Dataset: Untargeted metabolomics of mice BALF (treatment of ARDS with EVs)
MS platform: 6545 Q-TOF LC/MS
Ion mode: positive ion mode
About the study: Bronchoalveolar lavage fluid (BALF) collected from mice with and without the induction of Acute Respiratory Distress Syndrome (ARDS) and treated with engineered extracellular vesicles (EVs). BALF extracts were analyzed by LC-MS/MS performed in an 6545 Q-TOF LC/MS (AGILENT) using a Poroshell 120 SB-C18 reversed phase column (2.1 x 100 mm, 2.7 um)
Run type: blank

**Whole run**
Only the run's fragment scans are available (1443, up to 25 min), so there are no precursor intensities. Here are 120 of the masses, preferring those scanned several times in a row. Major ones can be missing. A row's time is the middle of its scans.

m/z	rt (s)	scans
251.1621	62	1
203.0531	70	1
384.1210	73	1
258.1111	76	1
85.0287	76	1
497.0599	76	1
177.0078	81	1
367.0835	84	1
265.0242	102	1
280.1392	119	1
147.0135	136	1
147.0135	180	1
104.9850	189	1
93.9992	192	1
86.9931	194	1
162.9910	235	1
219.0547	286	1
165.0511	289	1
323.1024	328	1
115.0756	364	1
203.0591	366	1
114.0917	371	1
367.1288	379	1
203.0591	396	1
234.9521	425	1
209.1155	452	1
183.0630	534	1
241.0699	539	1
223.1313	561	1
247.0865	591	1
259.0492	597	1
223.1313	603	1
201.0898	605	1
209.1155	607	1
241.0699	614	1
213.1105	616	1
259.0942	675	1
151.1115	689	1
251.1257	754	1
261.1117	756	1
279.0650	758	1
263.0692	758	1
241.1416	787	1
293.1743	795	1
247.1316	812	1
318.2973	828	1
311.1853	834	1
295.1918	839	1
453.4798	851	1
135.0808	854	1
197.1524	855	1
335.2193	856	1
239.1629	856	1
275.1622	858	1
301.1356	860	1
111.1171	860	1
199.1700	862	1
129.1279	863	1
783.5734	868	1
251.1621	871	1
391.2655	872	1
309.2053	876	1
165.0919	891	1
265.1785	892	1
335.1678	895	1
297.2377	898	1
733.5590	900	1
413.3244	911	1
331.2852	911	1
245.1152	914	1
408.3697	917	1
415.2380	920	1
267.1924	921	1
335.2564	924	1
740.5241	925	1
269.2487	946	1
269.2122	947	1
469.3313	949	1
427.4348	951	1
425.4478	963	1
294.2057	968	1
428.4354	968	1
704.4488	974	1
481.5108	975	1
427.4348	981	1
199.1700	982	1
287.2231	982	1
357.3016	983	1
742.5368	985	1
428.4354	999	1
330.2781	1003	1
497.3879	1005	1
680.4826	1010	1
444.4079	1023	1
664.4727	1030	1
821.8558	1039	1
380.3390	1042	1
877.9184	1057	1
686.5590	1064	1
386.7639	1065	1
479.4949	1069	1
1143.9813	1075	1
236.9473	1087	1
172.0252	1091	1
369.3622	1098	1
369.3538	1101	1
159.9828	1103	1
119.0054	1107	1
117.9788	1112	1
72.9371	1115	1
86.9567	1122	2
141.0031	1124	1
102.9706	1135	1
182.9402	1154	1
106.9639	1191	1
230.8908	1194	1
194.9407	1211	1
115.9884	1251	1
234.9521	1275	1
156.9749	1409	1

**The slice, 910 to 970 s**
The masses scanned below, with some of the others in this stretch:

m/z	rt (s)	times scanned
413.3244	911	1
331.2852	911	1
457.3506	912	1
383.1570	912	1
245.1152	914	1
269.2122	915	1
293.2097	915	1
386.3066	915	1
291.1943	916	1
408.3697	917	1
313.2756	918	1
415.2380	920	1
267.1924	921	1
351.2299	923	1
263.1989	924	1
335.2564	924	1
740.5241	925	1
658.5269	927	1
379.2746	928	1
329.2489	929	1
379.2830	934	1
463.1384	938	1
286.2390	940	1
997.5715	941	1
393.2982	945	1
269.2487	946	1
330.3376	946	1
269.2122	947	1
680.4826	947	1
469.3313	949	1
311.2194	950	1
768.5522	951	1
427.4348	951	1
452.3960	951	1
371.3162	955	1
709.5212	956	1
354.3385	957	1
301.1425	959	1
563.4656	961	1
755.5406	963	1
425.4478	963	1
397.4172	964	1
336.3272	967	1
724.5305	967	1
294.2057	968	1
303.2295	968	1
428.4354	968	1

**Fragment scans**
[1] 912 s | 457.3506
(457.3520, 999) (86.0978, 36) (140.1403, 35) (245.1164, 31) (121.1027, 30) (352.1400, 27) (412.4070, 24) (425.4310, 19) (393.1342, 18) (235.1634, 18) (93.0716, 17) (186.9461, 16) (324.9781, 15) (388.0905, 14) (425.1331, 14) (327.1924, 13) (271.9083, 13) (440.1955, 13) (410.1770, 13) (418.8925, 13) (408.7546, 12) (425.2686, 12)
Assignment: Unknown.

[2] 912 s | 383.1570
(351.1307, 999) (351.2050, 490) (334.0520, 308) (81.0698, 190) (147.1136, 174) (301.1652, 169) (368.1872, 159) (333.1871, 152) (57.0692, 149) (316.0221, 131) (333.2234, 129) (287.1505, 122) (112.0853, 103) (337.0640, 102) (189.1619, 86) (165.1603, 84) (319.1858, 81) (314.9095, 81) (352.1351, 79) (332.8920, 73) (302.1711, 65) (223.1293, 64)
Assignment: Losses from the precursor: CH4O to 351.1307.

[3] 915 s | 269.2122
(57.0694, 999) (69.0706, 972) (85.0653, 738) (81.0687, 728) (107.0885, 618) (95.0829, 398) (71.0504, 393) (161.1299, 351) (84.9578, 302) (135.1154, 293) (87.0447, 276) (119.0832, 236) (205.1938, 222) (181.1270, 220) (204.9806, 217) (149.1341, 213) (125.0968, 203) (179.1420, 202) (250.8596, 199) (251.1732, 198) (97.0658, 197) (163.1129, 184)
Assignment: The ion is C16H29O3+. Confidence 0.97.
Peaks: 205.1938 C15H25+ (CH2O2 + H2O lost); 179.1420 C12H19O+ (C4H10O2 lost); 125.0968 C8H13O+ (C8H16O2 lost); 97.0658 C6H9O+ (C10H20O2 lost); 87.0447 C4H7O2+ (C12H22O lost); 85.0653 C5H9O+ (C11H20O2 lost); 81.0687 C6H9+ (C10H20O3 lost); 71.0504 C4H7O+ (C12H22O2 lost); 69.0706 C5H9+; 57.0694 C4H9+

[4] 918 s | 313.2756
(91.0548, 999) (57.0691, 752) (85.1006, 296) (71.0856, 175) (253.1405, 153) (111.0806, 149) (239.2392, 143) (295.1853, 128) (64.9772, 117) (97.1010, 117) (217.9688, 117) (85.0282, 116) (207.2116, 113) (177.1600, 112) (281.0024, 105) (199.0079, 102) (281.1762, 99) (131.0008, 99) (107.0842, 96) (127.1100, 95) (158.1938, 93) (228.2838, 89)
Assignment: Best ion formula, uncertain: C19H37O3+. Confidence 0.87.
Peaks: 239.2392 C16H31O+ (C3H6O2 lost); 207.2116 C15H27+ (C4H10O3 lost); 111.0806 C7H11O+; 97.1010 C7H13+; 91.0548 C7H7+; 85.1006 C6H13+; 85.0282 C4H5O2+; 71.0856 C5H11+; 57.0691 C4H9+

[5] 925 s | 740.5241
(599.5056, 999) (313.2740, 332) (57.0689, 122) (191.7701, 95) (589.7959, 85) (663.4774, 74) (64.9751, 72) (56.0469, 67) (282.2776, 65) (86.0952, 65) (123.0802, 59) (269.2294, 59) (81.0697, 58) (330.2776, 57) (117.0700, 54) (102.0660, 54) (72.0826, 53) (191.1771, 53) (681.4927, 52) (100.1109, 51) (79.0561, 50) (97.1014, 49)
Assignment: Lipid: PE 36:4 (C41H74NO8P, [M+H]+).
Peaks: 663.4774 C39H68O6P+ (C2H7NO2 lost); 599.5056 C39H67O4+ (C2H8NO4P lost); 313.2740 C19H37O3+; 282.2776 C18H36NO+; 123.0802 C8H11O+; 117.0700 C9H9+; 100.1109 C6H14N+; 97.1014 C7H13+; 81.0697 C6H9+; 57.0689 C4H9+

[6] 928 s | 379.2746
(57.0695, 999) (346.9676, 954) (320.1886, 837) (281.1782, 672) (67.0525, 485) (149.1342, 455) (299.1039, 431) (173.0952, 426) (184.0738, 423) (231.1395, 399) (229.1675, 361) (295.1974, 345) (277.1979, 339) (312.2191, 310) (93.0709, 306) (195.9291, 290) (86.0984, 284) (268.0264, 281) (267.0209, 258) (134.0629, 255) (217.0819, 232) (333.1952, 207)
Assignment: Not annotated.

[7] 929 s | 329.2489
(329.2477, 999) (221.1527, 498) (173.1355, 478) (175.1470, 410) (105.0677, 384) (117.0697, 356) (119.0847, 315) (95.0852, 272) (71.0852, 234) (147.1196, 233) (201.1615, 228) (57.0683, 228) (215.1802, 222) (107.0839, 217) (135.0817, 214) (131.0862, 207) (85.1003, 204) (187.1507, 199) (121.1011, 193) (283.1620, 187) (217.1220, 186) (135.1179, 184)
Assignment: The ion is C22H33O2+.

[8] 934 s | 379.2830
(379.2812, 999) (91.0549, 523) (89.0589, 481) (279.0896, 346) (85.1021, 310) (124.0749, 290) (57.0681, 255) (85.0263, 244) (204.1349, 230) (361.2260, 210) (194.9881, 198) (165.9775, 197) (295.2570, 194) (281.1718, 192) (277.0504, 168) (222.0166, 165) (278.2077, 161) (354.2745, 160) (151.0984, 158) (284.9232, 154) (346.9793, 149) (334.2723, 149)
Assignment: Unassigned.

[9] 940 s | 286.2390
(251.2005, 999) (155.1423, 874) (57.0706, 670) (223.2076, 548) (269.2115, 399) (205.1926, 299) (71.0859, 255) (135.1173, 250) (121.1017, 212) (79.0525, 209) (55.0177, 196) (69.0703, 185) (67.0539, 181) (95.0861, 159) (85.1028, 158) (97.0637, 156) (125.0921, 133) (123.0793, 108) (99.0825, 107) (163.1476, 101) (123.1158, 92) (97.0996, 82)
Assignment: C16H32NO3+; most likely C16H28O3 as [M+NH4]+. No structure assigned. Confidence 0.92.
Peaks: 269.2115 C16H29O3+ (NH3 lost); 251.2005 C16H27O2+ (H2O + NH3 lost); 223.2076 C15H27O+ (CH5NO2 lost); 155.1423 C10H19O+ (C6H13NO2 lost); 135.1173 C10H15+; 123.1158 C9H15+ (C7H17NO3 lost); 121.1017 C9H13+; 97.0637 C6H9O+ (C10H23NO2 lost); 95.0861 C7H11+ (C9H21NO3 lost); 71.0859 C5H11+; 69.0703 C5H9+; 67.0539 C5H7+; 57.0706 C4H9+; 55.0177 C3H3O+

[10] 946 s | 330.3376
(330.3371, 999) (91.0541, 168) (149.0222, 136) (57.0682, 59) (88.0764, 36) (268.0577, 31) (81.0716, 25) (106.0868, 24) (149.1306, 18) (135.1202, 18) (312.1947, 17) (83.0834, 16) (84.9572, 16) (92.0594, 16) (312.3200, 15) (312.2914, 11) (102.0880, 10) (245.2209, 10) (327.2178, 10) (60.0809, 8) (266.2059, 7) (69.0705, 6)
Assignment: Best ion formula, uncertain: C20H44NO2+.

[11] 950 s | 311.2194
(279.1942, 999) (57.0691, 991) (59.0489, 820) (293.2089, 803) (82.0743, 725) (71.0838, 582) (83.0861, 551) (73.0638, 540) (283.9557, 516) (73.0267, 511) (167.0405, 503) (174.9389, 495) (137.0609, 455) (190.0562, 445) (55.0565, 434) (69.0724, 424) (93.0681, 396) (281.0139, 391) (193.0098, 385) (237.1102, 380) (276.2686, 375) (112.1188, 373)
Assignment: Losses from the precursor: H2O to 293.2089, CH4O to 279.1942.

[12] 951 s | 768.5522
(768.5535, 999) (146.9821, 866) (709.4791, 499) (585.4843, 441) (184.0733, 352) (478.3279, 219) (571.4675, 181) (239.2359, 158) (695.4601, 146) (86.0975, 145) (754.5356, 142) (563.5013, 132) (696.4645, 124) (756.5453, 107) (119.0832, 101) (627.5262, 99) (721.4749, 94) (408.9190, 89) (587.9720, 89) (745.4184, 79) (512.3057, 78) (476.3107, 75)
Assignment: Best ion formula, uncertain: C41H80NNaO8P+. Confidence 0.75.
Peaks: 768.5535 C41H80NNaO8P+ precursor; 754.5356 C40H78NNaO8P+ (CH2 lost); 709.4791 C38H71NaO8P+ (C3H9N lost); 695.4601 C37H69NaO8P+ (C4H11N lost); 571.4675 C35H64NaO4+ (C6H16NO4P lost); 239.2359 C16H31O+; 146.9821 C2H5NaO4P+; 86.0975 C5H12N+

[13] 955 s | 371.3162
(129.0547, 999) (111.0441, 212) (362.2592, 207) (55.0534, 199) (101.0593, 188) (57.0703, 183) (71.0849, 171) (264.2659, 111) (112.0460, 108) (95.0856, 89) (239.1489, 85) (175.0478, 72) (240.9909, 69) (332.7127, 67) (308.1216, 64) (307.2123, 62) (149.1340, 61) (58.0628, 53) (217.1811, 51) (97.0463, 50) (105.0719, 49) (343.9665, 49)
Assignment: The ion is C22H43O4+. Confidence 0.98.
Peaks: 217.1811 C12H25O3+ (C10H18O lost); 149.1340 C11H17+; 129.0547 C6H9O3+; 111.0441 C6H7O2+; 101.0593 C5H9O2+; 95.0856 C7H11+; 71.0849 C5H11+; 57.0703 C4H9+; 55.0534 C4H7+

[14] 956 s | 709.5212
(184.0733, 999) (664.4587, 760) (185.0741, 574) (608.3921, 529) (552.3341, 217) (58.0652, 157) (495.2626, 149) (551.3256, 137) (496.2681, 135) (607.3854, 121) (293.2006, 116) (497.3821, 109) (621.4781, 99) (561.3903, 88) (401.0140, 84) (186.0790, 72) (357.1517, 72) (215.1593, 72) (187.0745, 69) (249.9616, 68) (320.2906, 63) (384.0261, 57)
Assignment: Losses from the precursor: C2H7N to 664.4587.

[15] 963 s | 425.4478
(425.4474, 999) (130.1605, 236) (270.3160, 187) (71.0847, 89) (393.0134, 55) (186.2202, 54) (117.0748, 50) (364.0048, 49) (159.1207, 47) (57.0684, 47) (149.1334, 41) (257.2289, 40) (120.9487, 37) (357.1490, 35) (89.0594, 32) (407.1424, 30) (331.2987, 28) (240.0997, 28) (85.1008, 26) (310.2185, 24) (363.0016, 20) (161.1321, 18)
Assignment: Best ion formula, uncertain: C27H57N2O+. Confidence 0.63.
Peaks: 425.4474 C27H57N2O+ precursor; 270.3160 C18H40N+ (C9H17NO lost); 161.1321 C12H17+; 149.1334 C11H17+; 130.1605 C8H20N+; 85.1008 C6H13+; 71.0847 C5H11+
Candidates for C27H56N2O [M+H]+, with the chance of each: 1-octadecyl-3-octylurea, CCCCCCCCCCCCCCCCCCNC(=O)NCCCCCCCC, p=15%; hexacosylurea, CCCCCCCCCCCCCCCCCCCCCCCCCCNC(N)=O, p=7%; other, p=78%

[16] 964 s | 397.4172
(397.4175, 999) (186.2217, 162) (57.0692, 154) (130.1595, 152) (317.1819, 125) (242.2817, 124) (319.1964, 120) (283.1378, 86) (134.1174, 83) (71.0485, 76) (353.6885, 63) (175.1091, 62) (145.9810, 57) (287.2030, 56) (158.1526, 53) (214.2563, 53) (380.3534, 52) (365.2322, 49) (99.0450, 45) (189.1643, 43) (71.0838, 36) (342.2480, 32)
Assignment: Best ion formula, uncertain: C25H53N2O+. A better scan would help confirm this.

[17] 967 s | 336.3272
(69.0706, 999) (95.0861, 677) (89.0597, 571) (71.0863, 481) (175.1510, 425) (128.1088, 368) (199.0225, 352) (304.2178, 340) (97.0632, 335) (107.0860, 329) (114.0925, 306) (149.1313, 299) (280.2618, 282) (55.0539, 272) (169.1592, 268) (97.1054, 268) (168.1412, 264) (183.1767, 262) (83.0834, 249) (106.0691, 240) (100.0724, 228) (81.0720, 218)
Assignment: Tentatively the lipid FA 22:2 amide (C22H41NO, [M+H]+). Much of the strong signal is not assigned to this ion.

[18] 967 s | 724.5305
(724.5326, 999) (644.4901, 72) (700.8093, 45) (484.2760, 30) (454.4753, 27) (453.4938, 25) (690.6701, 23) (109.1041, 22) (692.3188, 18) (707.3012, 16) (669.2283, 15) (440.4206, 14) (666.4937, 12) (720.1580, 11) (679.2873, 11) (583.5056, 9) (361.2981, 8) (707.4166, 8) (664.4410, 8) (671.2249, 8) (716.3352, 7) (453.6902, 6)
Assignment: Best ion formula, uncertain: C41H75NO7P+.

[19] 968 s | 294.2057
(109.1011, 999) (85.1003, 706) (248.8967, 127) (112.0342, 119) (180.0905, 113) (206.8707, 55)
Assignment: Formula candidates: C17H28NO3+ 0.21.

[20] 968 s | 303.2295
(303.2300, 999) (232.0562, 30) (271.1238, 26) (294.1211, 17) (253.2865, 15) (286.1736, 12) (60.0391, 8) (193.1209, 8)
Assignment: The ion is C18H32NaO2+. This ion alone may not settle the call.

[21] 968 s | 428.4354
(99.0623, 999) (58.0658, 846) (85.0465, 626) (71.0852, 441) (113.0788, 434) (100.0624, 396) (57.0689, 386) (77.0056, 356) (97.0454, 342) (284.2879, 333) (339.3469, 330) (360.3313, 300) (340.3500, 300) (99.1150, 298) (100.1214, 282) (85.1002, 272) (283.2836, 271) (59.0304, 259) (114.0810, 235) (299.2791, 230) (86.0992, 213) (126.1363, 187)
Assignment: Unknown.

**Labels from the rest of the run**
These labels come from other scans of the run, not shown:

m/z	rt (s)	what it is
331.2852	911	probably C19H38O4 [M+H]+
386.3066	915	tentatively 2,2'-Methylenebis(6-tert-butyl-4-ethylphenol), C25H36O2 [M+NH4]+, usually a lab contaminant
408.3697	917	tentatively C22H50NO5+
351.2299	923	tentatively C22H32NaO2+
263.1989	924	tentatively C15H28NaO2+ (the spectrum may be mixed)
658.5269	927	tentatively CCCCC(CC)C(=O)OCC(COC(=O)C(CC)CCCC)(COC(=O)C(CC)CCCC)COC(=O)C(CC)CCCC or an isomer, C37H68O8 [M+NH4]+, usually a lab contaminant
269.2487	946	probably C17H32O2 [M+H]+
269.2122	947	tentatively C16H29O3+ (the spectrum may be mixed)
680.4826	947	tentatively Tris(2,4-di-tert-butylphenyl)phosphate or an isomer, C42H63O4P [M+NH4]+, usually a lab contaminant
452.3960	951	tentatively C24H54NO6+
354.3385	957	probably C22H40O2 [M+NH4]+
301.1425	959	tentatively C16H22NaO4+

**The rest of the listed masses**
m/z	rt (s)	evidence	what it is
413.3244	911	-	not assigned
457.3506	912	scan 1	not assigned
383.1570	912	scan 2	not assigned
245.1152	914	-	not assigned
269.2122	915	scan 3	C16H29O3+
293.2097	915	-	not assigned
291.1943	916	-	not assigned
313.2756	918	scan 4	tentatively C19H37O3+
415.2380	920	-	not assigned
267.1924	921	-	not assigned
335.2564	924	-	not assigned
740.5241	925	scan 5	PE 36:4, C41H74NO8P [M+H]+
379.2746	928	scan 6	not assigned
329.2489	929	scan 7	probably C22H33O2+
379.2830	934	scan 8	not assigned
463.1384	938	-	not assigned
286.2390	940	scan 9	probably C16H28O3 [M+NH4]+
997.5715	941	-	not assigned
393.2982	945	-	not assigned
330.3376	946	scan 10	tentatively C20H44NO2+
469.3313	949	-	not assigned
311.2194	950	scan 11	not assigned
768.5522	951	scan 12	tentatively C41H80NNaO8P+
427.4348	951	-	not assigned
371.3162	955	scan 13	C22H43O4+
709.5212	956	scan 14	not assigned
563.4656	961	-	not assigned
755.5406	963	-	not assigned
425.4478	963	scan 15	tentatively C27H57N2O+
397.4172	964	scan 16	tentatively C25H53N2O+
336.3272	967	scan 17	tentatively FA 22:2 amide, C22H41NO [M+H]+ (the spectrum may be mixed), usually a lab contaminant
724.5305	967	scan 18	tentatively C41H75NO7P+
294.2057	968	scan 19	not assigned
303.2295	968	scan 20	probably C18H32NaO2+
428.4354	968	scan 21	not assigned